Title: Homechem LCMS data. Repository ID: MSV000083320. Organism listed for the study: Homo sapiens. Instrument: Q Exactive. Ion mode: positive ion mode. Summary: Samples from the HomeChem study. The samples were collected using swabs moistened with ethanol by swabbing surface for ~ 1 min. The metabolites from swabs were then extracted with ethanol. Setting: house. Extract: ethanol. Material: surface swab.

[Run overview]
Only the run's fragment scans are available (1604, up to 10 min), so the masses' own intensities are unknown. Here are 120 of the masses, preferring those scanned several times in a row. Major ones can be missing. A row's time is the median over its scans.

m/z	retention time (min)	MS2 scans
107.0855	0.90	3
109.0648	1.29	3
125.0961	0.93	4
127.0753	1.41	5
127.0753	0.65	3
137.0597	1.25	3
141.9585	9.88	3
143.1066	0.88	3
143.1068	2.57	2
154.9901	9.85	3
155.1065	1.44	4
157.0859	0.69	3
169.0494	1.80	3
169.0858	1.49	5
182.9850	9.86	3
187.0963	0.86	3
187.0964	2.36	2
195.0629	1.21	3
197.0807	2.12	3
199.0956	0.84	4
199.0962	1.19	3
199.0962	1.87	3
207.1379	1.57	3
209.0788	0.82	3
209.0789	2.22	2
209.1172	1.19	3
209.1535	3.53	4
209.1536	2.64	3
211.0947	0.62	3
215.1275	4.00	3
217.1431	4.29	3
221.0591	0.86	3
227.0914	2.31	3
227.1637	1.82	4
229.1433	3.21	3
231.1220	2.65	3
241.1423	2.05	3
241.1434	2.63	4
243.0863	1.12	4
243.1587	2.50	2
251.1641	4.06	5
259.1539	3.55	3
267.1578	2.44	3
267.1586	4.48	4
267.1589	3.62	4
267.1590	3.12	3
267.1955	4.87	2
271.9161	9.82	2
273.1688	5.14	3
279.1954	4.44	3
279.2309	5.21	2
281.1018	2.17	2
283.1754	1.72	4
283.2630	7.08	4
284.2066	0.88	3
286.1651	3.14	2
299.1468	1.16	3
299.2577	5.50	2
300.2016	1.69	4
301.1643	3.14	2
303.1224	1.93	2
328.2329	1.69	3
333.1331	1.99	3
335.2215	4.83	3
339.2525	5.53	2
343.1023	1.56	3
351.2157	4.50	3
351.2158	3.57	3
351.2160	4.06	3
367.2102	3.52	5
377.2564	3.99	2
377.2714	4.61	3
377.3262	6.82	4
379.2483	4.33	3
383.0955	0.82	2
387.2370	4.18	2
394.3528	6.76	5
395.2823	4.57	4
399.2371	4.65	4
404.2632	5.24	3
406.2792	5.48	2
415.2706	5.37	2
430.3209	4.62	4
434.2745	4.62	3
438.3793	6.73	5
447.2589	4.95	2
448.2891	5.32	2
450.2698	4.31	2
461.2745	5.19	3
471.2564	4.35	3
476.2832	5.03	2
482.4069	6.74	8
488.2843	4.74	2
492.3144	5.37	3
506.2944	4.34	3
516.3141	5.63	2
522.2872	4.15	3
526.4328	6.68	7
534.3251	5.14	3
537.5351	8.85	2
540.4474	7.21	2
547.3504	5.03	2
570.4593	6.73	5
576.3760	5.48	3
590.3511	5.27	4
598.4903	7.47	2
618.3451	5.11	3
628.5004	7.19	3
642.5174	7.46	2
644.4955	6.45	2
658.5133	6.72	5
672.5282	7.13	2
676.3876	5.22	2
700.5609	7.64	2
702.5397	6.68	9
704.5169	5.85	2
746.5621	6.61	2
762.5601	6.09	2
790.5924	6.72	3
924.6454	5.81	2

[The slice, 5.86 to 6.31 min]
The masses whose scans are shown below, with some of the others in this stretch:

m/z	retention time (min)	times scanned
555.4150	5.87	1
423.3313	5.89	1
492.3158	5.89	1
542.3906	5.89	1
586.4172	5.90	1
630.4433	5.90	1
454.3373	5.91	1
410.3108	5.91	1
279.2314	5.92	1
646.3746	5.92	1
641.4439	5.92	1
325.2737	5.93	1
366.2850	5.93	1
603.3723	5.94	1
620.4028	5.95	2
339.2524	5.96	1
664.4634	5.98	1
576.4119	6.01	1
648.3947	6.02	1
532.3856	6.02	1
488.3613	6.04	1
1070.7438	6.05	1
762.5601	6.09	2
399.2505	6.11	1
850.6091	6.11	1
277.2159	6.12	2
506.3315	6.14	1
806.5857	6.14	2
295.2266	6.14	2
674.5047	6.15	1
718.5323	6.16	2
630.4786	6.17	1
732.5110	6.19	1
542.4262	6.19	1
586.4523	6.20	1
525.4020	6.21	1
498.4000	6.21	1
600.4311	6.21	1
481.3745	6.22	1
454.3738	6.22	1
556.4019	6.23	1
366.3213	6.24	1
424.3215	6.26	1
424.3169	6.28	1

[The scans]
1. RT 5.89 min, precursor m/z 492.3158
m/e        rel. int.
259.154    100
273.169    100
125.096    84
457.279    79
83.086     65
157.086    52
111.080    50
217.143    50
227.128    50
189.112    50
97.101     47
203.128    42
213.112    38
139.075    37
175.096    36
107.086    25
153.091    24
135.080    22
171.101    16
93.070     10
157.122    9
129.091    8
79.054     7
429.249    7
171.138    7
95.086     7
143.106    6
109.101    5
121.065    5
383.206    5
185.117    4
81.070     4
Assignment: Likely formula C24H42O9 ([M+NH4]+, ion C24H46NO9+).
Peak assignments: 79.054 C6H7+ | 83.086 C6H11+ | 93.070 C7H9+ | 95.086 C7H11+ | 97.101 C7H13+ | 107.086 C8H11+ | 109.101 C8H13+ | 111.080 C7H11O+ | 121.065 C8H9O+ | 129.091 C7H13O2+ | 139.075 C8H11O2+ | 143.106 C8H15O2+ | 153.091 C9H13O2+ | 157.086 C8H13O3+ | 157.122 C9H17O2+ | 171.101 C9H15O3+ | 171.138 C10H19O2+ | 175.096 C8H15O4+ | 189.112 C9H17O4+ | 203.128 C10H19O4+ | 213.112 C11H17O4+ | 217.143 C11H21O4+ | 227.128 C12H19O4+ | 259.154 C13H23O5+ | 273.169 C14H25O5+ | 429.249 C22H37O8+ | 457.279 C24H41O8+

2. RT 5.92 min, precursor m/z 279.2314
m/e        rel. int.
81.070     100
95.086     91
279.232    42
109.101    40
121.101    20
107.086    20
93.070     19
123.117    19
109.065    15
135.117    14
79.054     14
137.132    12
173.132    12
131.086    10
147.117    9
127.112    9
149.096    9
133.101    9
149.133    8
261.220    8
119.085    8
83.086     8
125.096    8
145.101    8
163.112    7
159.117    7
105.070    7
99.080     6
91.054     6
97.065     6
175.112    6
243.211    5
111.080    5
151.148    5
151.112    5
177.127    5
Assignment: Ion formula C18H31O2+; adduct and structure open. Class: Fatty Acyls.
Peak assignments: 79.054 C6H7+ | 81.070 C6H9+ | 83.086 C6H11+ | 91.054 C7H7+ | 93.070 C7H9+ | 95.086 C7H11+ | 97.065 C6H9O+ | 99.080 C6H11O+ | 105.070 C8H9+ | 107.086 C8H11+ | 109.065 C7H9O+ | 109.101 C8H13+ | 111.080 C7H11O+ | 119.085 C9H11+ | 121.101 C9H13+ | 123.117 C9H15+ | 127.112 C8H15O+ | 131.086 C10H11+ | 133.101 C10H13+ | 135.117 C10H15+ | 137.132 C10H17+ | 145.101 C11H13+ | 147.117 C11H15+ | 149.096 C10H13O+ | 149.133 C11H17+ | 151.112 C10H15O+ | 151.148 C11H19+ | 163.112 C11H15O+ | 177.127 C12H17O+ | 243.211 C18H27+ | 261.220 C18H29O+ | 279.232 precursor

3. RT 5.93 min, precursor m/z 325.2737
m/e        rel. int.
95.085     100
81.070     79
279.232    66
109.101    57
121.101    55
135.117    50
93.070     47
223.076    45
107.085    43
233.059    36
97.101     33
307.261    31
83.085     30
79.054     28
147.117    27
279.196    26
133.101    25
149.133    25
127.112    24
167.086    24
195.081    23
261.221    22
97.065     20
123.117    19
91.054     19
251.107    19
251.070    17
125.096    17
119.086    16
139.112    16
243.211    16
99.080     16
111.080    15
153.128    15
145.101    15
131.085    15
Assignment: Likely formula C20H36O3 ([M+H]+, ion C20H37O3+).
Peak assignments: 79.054 C6H7+ | 81.070 C6H9+ | 83.085 C6H11+ | 91.054 C7H7+ | 93.070 C7H9+ | 95.085 C7H11+ | 97.065 C6H9O+ | 97.101 C7H13+ | 99.080 C6H11O+ | 107.085 C8H11+ | 109.101 C8H13+ | 111.080 C7H11O+ | 119.086 C9H11+ | 121.101 C9H13+ | 123.117 C9H15+ | 127.112 C8H15O+ | 131.085 C10H11+ | 133.101 C10H13+ | 135.117 C10H15+ | 139.112 C9H15O+ | 145.101 C11H13+ | 147.117 C11H15+ | 149.133 C11H17+ | 153.128 C10H17O+ | 243.211 C18H27+ | 261.221 C18H29O+ | 279.232 C18H31O2+

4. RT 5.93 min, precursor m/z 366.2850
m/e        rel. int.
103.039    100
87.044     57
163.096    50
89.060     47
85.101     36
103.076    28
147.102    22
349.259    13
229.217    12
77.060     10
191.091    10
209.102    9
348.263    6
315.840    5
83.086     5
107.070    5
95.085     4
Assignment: Likely formula C18H36O6 ([M+NH4]+, ion C18H40NO6+). Class: Carboxylic acids and derivatives.
Candidates for C18H36O6 [M+NH4]+, with the chance of each: 2-[2-[2-(2-decoxyethoxy)ethoxy]ethoxy]acetic acid, CCCCCCCCCCOCCOCCOCCOCC(=O)O: 0.44 | something else: 0.56
Peak assignments: 77.060 C3H9O2+ | 83.086 C6H11+ | 85.101 C6H13+ | 87.044 C4H7O2+ | 89.060 C4H9O2+ | 95.085 C7H11+ | 103.039 C4H7O3+ | 103.076 C5H11O2+ | 107.070 C4H11O3+ | 147.102 C7H15O3+ | 163.096 C7H15O4+ | 191.091 C8H15O5+ | 209.102 C8H17O6+ | 229.217 C14H29O2+ | 349.259 C18H37O6+

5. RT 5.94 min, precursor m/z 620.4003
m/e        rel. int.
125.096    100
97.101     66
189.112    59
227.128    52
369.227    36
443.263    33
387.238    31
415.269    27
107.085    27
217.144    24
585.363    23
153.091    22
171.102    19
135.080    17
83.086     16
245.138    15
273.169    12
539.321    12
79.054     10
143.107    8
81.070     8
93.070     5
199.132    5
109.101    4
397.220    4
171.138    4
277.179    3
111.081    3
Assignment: Likely formula C31H54O11 ([M+NH4]+, ion C31H58NO11+).
Peak assignments: 79.054 C6H7+ | 81.070 C6H9+ | 83.086 C6H11+ | 93.070 C7H9+ | 97.101 C7H13+ | 107.085 C8H11+ | 109.101 C8H13+ | 143.107 C8H15O2+ | 153.091 C9H13O2+ | 171.102 C9H15O3+ | 189.112 C9H17O4+ | 199.132 C11H19O3+ | 217.144 C11H21O4+ | 227.128 C12H19O4+ | 245.138 C12H21O5+ | 273.169 C14H25O5+ | 369.227 C20H33O6+ | 387.238 C20H35O7+ | 415.269 C22H39O7+ | 443.263 C23H39O8+ | 539.321 C29H47O9+ | 585.363 C31H53O10+

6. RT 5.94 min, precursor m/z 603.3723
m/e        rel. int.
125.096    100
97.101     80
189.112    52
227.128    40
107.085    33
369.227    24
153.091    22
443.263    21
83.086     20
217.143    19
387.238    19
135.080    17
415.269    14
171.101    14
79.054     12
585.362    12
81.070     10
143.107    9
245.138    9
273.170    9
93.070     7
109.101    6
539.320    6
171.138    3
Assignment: Likely formula C31H54O11 ([M+H]+, ion C31H55O11+).
Peak assignments: 79.054 C6H7+ | 81.070 C6H9+ | 83.086 C6H11+ | 93.070 C7H9+ | 97.101 C7H13+ | 107.085 C8H11+ | 109.101 C8H13+ | 143.107 C8H15O2+ | 153.091 C9H13O2+ | 171.101 C9H15O3+ | 189.112 C9H17O4+ | 217.143 C11H21O4+ | 227.128 C12H19O4+ | 245.138 C12H21O5+ | 273.170 C14H25O5+ | 369.227 C20H33O6+ | 387.238 C20H35O7+ | 415.269 C22H39O7+ | 443.263 C23H39O8+ | 539.320 C29H47O9+ | 585.362 C31H53O10+

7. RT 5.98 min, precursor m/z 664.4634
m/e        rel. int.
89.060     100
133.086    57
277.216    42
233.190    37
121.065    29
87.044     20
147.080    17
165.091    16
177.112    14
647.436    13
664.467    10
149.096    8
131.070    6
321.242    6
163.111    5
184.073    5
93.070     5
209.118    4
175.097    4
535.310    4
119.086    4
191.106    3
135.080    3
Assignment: Level 3: related to the [M+NH4]+ ion of Nonoxynol-9, CCCCCCCCCc1ccc(OCCOCCOCCOCCOCCOCCOCCOCCOCCO)cc1, with +CH2O (+30.0106 Da). Ion C34H66NO11+, neutral C34H62O11. The scaffold is a hypothesis.
Peak assignments: 87.044 C4H7O2+ | 89.060 C4H9O2+ | 93.070 C7H9+ | 119.086 C9H11+ | 121.065 C8H9O+ | 131.070 C6H11O3+ | 133.086 C6H13O3+ | 147.080 C10H11O+ | 149.096 C10H13O+ | 163.111 C11H15O+ | 165.091 C10H13O2+ | 175.097 C8H15O4+ | 177.112 C8H17O4+ | 191.106 C12H15O2+ | 209.118 C12H17O3+ | 277.216 C18H29O2+ | 321.242 C20H33O3+ | 647.436 C34H63O11+ | 664.467 precursor

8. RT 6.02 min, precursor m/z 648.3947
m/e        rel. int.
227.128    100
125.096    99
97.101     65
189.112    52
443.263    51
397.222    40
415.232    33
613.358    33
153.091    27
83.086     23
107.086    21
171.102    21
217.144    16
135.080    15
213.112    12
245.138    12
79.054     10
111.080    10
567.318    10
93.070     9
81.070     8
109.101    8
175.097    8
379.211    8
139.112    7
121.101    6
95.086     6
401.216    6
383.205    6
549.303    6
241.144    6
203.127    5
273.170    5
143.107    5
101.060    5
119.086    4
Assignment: Likely formula C32H54O12 ([M+NH4]+, ion C32H58NO12+).
Peak assignments: 79.054 C6H7+ | 81.070 C6H9+ | 83.086 C6H11+ | 93.070 C7H9+ | 95.086 C7H11+ | 97.101 C7H13+ | 101.060 C5H9O2+ | 107.086 C8H11+ | 109.101 C8H13+ | 111.080 C7H11O+ | 119.086 C9H11+ | 121.101 C9H13+ | 139.112 C9H15O+ | 143.107 C8H15O2+ | 153.091 C9H13O2+ | 171.102 C9H15O3+ | 175.097 C8H15O4+ | 189.112 C9H17O4+ | 203.127 C10H19O4+ | 213.112 C11H17O4+ | 217.144 C11H21O4+ | 227.128 C12H19O4+ | 241.144 C13H21O4+ | 245.138 C12H21O5+ | 273.170 C14H25O5+ | 383.205 C20H31O7+ | 397.222 C21H33O7+ | 401.216 C20H33O8+ | 415.232 C21H35O8+ | 443.263 C23H39O8+ | 567.318 C30H47O10+ | 613.358 C32H53O11+

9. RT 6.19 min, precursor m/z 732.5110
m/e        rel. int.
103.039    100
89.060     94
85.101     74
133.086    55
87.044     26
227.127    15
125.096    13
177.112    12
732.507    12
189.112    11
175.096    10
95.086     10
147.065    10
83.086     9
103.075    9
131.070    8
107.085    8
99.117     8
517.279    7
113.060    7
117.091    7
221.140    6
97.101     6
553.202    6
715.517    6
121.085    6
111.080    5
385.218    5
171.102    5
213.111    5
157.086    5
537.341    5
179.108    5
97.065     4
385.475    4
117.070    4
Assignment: Ion formula probably C35H74NO14+. This spectrum alone may not be enough to confirm it.
Peak assignments: 83.086 C6H11+ | 85.101 C6H13+ | 87.044 C4H7O2+ | 89.060 C4H9O2+ | 95.086 C7H11+ | 97.065 C6H9O+ | 97.101 C7H13+ | 99.117 C7H15+ | 103.039 C4H7O3+ | 103.075 C5H11O2+ | 107.085 C8H11+ | 111.080 C7H11O+ | 113.060 C6H9O2+ | 117.070 C9H9+ | 117.091 C6H13O2+ | 121.085 C5H13O3+ | 131.070 C6H11O3+ | 133.086 C6H13O3+ | 147.065 C6H11O4+ | 157.086 C8H13O3+ | 171.102 C9H15O3+ | 175.096 C8H15O4+ | 177.112 C8H17O4+ | 179.108 C11H15O2+ | 189.112 C9H17O4+ | 213.111 C11H17O4+ | 227.127 C12H19O4+ | 732.507 precursor

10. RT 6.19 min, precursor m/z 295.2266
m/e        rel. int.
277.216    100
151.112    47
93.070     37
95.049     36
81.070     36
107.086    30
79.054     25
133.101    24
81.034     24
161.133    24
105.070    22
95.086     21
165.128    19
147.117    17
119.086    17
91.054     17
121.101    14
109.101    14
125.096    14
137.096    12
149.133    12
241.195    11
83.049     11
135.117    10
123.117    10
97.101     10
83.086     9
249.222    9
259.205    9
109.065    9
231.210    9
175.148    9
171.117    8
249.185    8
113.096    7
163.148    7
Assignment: Likely formula C18H30O3 ([M+H]+, ion C18H31O3+). Class: Fatty Acyls.
Peak assignments: 79.054 C6H7+ | 81.034 C5H5O+ | 81.070 C6H9+ | 83.049 C5H7O+ | 83.086 C6H11+ | 91.054 C7H7+ | 93.070 C7H9+ | 95.049 C6H7O+ | 95.086 C7H11+ | 97.101 C7H13+ | 105.070 C8H9+ | 107.086 C8H11+ | 109.065 C7H9O+ | 109.101 C8H13+ | 113.096 C7H13O+ | 119.086 C9H11+ | 121.101 C9H13+ | 123.117 C9H15+ | 133.101 C10H13+ | 135.117 C10H15+ | 137.096 C9H13O+ | 147.117 C11H15+ | 149.133 C11H17+ | 151.112 C10H15O+ | 161.133 C12H17+ | 163.148 C12H19+ | 165.128 C11H17O+ | 175.148 C13H19+ | 231.210 C17H27+ | 241.195 C18H25+ | 249.185 C16H25O2+ | 249.222 C17H29O+ | 259.205 C18H27O+ | 277.216 C18H29O2+

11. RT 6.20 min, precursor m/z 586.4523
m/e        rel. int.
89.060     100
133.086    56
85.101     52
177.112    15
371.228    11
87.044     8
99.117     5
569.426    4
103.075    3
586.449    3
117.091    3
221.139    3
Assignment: [M+NH4]+ of C29H60O10; a weak lead is CCCCCCCCCCCOCCOCCOCCOCCOCCOCCOCCOCCOCCO or something close to it. Class: Organooxygen compounds.
Peak assignments: 85.101 C6H13+ | 87.044 C4H7O2+ | 89.060 C4H9O2+ | 99.117 C7H15+ | 133.086 C6H13O3+ | 177.112 C8H17O4+ | 371.228 C16H35O9+ | 586.449 precursor

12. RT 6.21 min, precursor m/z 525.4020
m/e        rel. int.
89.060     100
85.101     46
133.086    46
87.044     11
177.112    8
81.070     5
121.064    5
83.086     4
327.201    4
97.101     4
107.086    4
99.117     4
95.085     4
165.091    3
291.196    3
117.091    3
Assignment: [M+H]+ of C27H56O9; a weak lead is CCCCCCCCCCCOCCOCCOCCOCCOCCOCCOCCOCCO or something close to it. Class: Organooxygen compounds.
Peak assignments: 81.070 C6H9+ | 83.086 C6H11+ | 85.101 C6H13+ | 87.044 C4H7O2+ | 89.060 C4H9O2+ | 121.064 C8H9O+ | 133.086 C6H13O3+ | 177.112 C8H17O4+ | 327.201 C14H31O8+

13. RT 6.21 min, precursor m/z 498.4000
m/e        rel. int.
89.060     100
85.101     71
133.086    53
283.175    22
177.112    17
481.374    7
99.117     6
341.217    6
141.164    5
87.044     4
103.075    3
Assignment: [M+NH4]+ of C25H52O8; a weak lead is CCCCCCCCCCCOCCOCCOCCOCCOCCOCCOCCO or something close to it. Class: Organooxygen compounds.
Peak assignments: 85.101 C6H13+ | 89.060 C4H9O2+ | 99.117 C7H15+ | 133.086 C6H13O3+ | 141.164 C10H21+ | 177.112 C8H17O4+ | 283.175 C12H27O7+ | 341.217 C15H33O8+ | 481.374 C25H53O8+

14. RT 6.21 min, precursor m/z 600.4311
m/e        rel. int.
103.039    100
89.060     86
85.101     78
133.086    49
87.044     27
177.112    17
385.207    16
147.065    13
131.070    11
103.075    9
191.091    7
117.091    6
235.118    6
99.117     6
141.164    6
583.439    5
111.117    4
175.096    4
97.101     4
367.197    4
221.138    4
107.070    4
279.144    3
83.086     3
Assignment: Likely formula C29H58O11 ([M+NH4]+, ion C29H62NO11+).
Peak assignments: 85.101 C6H13+ | 87.044 C4H7O2+ | 89.060 C4H9O2+ | 97.101 C7H13+ | 99.117 C7H15+ | 103.039 C4H7O3+ | 103.075 C5H11O2+ | 111.117 C8H15+ | 117.091 C6H13O2+ | 131.070 C6H11O3+ | 133.086 C6H13O3+ | 141.164 C10H21+ | 147.065 C6H11O4+ | 175.096 C8H15O4+ | 177.112 C8H17O4+ | 191.091 C8H15O5+ | 235.118 C10H19O6+ | 385.207 C16H33O10+

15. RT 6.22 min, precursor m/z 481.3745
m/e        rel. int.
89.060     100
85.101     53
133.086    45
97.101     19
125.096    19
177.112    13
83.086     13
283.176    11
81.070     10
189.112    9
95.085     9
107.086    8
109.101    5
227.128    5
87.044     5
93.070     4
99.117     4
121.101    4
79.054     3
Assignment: Comes out with scan 13, and the two masses fit one molecule, C25H52O8, as [M+NH4]+ there and [M+H]+ here. That would make the ion C25H53O8+.
Peak assignments: 81.070 C6H9+ | 83.086 C6H11+ | 85.101 C6H13+ | 87.044 C4H7O2+ | 89.060 C4H9O2+ | 93.070 C7H9+ | 95.085 C7H11+ | 97.101 C7H13+ | 107.086 C8H11+ | 109.101 C8H13+ | 133.086 C6H13O3+ | 177.112 C8H17O4+ | 189.112 C9H17O4+ | 227.128 C12H19O4+ | 283.176 C12H27O7+

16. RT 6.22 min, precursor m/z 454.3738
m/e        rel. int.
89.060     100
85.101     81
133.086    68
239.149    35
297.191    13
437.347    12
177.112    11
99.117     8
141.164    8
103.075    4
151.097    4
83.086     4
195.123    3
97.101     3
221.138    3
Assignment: Likely formula C23H48O7 ([M+NH4]+, ion C23H52NO7+). Class: Organooxygen compounds.
Candidates for C23H48O7 [M+NH4]+, with the chance of each: CCCCCCCCCCCOCCOCCOCCOCCOCCOCCO: 0.10 | CCCCCCCCCCOCC(C)OCCOCCOCCOCCOCCO (in silico): 0.10 | something else: 0.80
Peak assignments: 85.101 C6H13+ | 89.060 C4H9O2+ | 99.117 C7H15+ | 103.075 C5H11O2+ | 133.086 C6H13O3+ | 141.164 C10H21+ | 177.112 C8H17O4+ | 239.149 C10H23O6+ | 297.191 C13H29O7+ | 437.347 C23H49O7+

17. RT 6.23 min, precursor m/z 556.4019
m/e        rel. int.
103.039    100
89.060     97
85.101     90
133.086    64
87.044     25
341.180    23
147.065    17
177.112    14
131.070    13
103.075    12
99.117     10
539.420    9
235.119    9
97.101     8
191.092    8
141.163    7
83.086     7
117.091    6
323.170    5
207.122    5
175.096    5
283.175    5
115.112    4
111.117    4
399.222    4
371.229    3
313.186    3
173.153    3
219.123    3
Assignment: Fragments with one fitting formula: 141.163 C10H21+, 133.086 C6H13O3+, 131.070 C6H11O3+, 117.091 C6H13O2+, 103.075 C5H11O2+, 103.039 C4H7O3+, 99.117 C7H15+, 97.101 C7H13+, 89.060 C4H9O2+, 87.044 C4H7O2+, 85.101 C6H13+, 83.086 C6H11+. Commonly read as 133.086 (polyethylene glycol unit), 89.060 (polyethylene glycol unit), though other structures fit.

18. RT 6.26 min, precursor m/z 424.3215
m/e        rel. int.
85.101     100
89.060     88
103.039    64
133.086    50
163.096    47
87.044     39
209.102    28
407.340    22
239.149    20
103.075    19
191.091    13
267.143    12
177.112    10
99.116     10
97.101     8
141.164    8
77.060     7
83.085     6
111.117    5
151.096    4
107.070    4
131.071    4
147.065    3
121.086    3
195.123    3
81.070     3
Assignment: Fragments with one fitting formula: 163.096 C7H15O4+, 141.164 C10H21+, 133.086 C6H13O3+, 111.117 C8H15+, 103.075 C5H11O2+, 103.039 C4H7O3+, 99.116 C7H15+, 97.101 C7H13+, 89.060 C4H9O2+, 87.044 C4H7O2+, 85.101 C6H13+, 83.085 C6H11+, 77.060 C3H9O2+. Commonly read as 133.086 (polyethylene glycol unit), 89.060 (polyethylene glycol unit), though other structures fit.

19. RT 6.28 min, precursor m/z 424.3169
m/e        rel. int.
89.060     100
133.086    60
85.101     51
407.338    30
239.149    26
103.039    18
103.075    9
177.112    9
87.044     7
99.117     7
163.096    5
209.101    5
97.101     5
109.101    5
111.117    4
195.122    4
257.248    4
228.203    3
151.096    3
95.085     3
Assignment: Ion formula probably C23H42N3O4+. This spectrum alone may not be enough to confirm it.
Peak assignments: 85.101 C6H13+ | 87.044 C4H7O2+ | 97.101 C7H13+ | 99.117 C7H15+ | 103.039 C4H7O3+ | 103.075 C5H11O2+ | 109.101 C8H13+ | 111.117 C8H15+ | 163.096 C7H15O4+ | 257.248 C16H33O2+

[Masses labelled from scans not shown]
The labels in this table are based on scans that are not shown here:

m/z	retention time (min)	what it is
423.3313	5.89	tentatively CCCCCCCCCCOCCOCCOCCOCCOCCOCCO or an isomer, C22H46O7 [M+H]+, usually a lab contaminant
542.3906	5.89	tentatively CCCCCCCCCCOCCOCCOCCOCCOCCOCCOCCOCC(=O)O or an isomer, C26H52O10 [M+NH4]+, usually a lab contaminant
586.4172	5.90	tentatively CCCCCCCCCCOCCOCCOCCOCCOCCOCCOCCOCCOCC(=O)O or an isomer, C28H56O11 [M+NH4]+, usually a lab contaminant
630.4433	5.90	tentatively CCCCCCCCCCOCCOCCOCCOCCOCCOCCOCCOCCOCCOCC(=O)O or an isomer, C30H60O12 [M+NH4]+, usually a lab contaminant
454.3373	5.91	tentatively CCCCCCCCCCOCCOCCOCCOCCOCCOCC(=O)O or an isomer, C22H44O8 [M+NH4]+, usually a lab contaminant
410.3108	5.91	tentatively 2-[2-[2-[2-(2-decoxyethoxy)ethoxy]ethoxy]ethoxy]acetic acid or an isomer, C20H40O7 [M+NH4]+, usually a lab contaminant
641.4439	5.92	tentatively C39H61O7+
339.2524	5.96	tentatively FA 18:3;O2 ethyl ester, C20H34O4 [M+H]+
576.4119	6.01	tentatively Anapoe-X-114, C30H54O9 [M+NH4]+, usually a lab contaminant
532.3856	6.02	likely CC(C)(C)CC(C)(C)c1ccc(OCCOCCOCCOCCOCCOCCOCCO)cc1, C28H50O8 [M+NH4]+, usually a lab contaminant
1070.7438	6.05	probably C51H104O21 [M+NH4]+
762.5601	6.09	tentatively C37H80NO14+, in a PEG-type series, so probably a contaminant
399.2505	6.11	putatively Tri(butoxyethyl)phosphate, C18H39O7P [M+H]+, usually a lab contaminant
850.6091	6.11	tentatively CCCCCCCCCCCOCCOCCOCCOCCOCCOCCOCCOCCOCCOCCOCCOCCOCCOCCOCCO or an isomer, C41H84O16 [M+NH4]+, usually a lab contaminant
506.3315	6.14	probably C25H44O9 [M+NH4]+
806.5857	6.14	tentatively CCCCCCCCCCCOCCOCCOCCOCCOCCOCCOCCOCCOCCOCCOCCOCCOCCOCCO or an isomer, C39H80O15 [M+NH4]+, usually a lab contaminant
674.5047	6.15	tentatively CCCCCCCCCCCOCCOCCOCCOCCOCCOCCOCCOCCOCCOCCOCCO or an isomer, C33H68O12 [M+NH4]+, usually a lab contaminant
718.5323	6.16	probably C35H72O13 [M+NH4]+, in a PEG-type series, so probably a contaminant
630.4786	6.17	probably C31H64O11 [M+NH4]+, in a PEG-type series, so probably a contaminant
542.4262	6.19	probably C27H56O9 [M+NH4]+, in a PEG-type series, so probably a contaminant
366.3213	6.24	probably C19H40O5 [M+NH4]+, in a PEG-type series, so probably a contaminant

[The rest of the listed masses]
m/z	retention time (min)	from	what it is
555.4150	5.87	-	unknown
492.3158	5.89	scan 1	probably C24H42O9 [M+NH4]+
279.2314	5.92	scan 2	C18H31O2+
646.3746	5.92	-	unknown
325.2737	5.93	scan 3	probably C20H36O3 [M+H]+
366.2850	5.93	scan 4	probably C18H36O6 [M+NH4]+, in a PEG-type series, so probably a contaminant
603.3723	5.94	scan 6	probably C31H54O11 [M+H]+
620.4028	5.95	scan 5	probably C31H54O11 [M+NH4]+
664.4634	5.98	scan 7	probably C34H62O11 [M+NH4]+
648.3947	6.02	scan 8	probably C32H54O12 [M+NH4]+
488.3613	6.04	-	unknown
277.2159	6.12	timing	probably [M+H-H2O]+ of the molecule that gives 295.2266 (C18H30O3)
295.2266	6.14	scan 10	probably C18H30O3 [M+H]+
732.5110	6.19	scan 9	tentatively C35H74NO14+
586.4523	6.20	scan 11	tentatively CCCCCCCCCCCOCCOCCOCCOCCOCCOCCOCCOCCOCCO or an isomer, C29H60O10 [M+NH4]+, usually a lab contaminant
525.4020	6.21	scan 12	tentatively CCCCCCCCCCCOCCOCCOCCOCCOCCOCCOCCOCCO or an isomer, C27H56O9 [M+H]+, usually a lab contaminant
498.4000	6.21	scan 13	tentatively CCCCCCCCCCCOCCOCCOCCOCCOCCOCCOCCO or an isomer, C25H52O8 [M+NH4]+, usually a lab contaminant
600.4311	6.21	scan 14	probably C29H58O11 [M+NH4]+
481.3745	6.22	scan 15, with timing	probably [M+H]+ of the molecule that gives 498.4000 (tentatively CCCCCCCCCCCOCCOCCOCCOCCOCCOCCOCCO or an isomer), usually a lab contaminant
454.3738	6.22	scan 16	probably C23H48O7 [M+NH4]+, in a PEG-type series, so probably a contaminant
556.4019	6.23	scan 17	unknown
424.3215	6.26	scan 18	unknown
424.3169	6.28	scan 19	tentatively C23H42N3O4+

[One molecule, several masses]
- At 6.14 min, 2 masses probably come from one molecule, C18H30O3: 295.2266 [M+H]+ and 277.2159 [M+H-H2O]+.
- At 6.21 min, 2 masses probably come from one molecule, tentatively CCCCCCCCCCCOCCOCCOCCOCCOCCOCCOCCO or an isomer (C25H52O8), usually a lab contaminant: 498.4000 [M+NH4]+ and 481.3745 [M+H]+.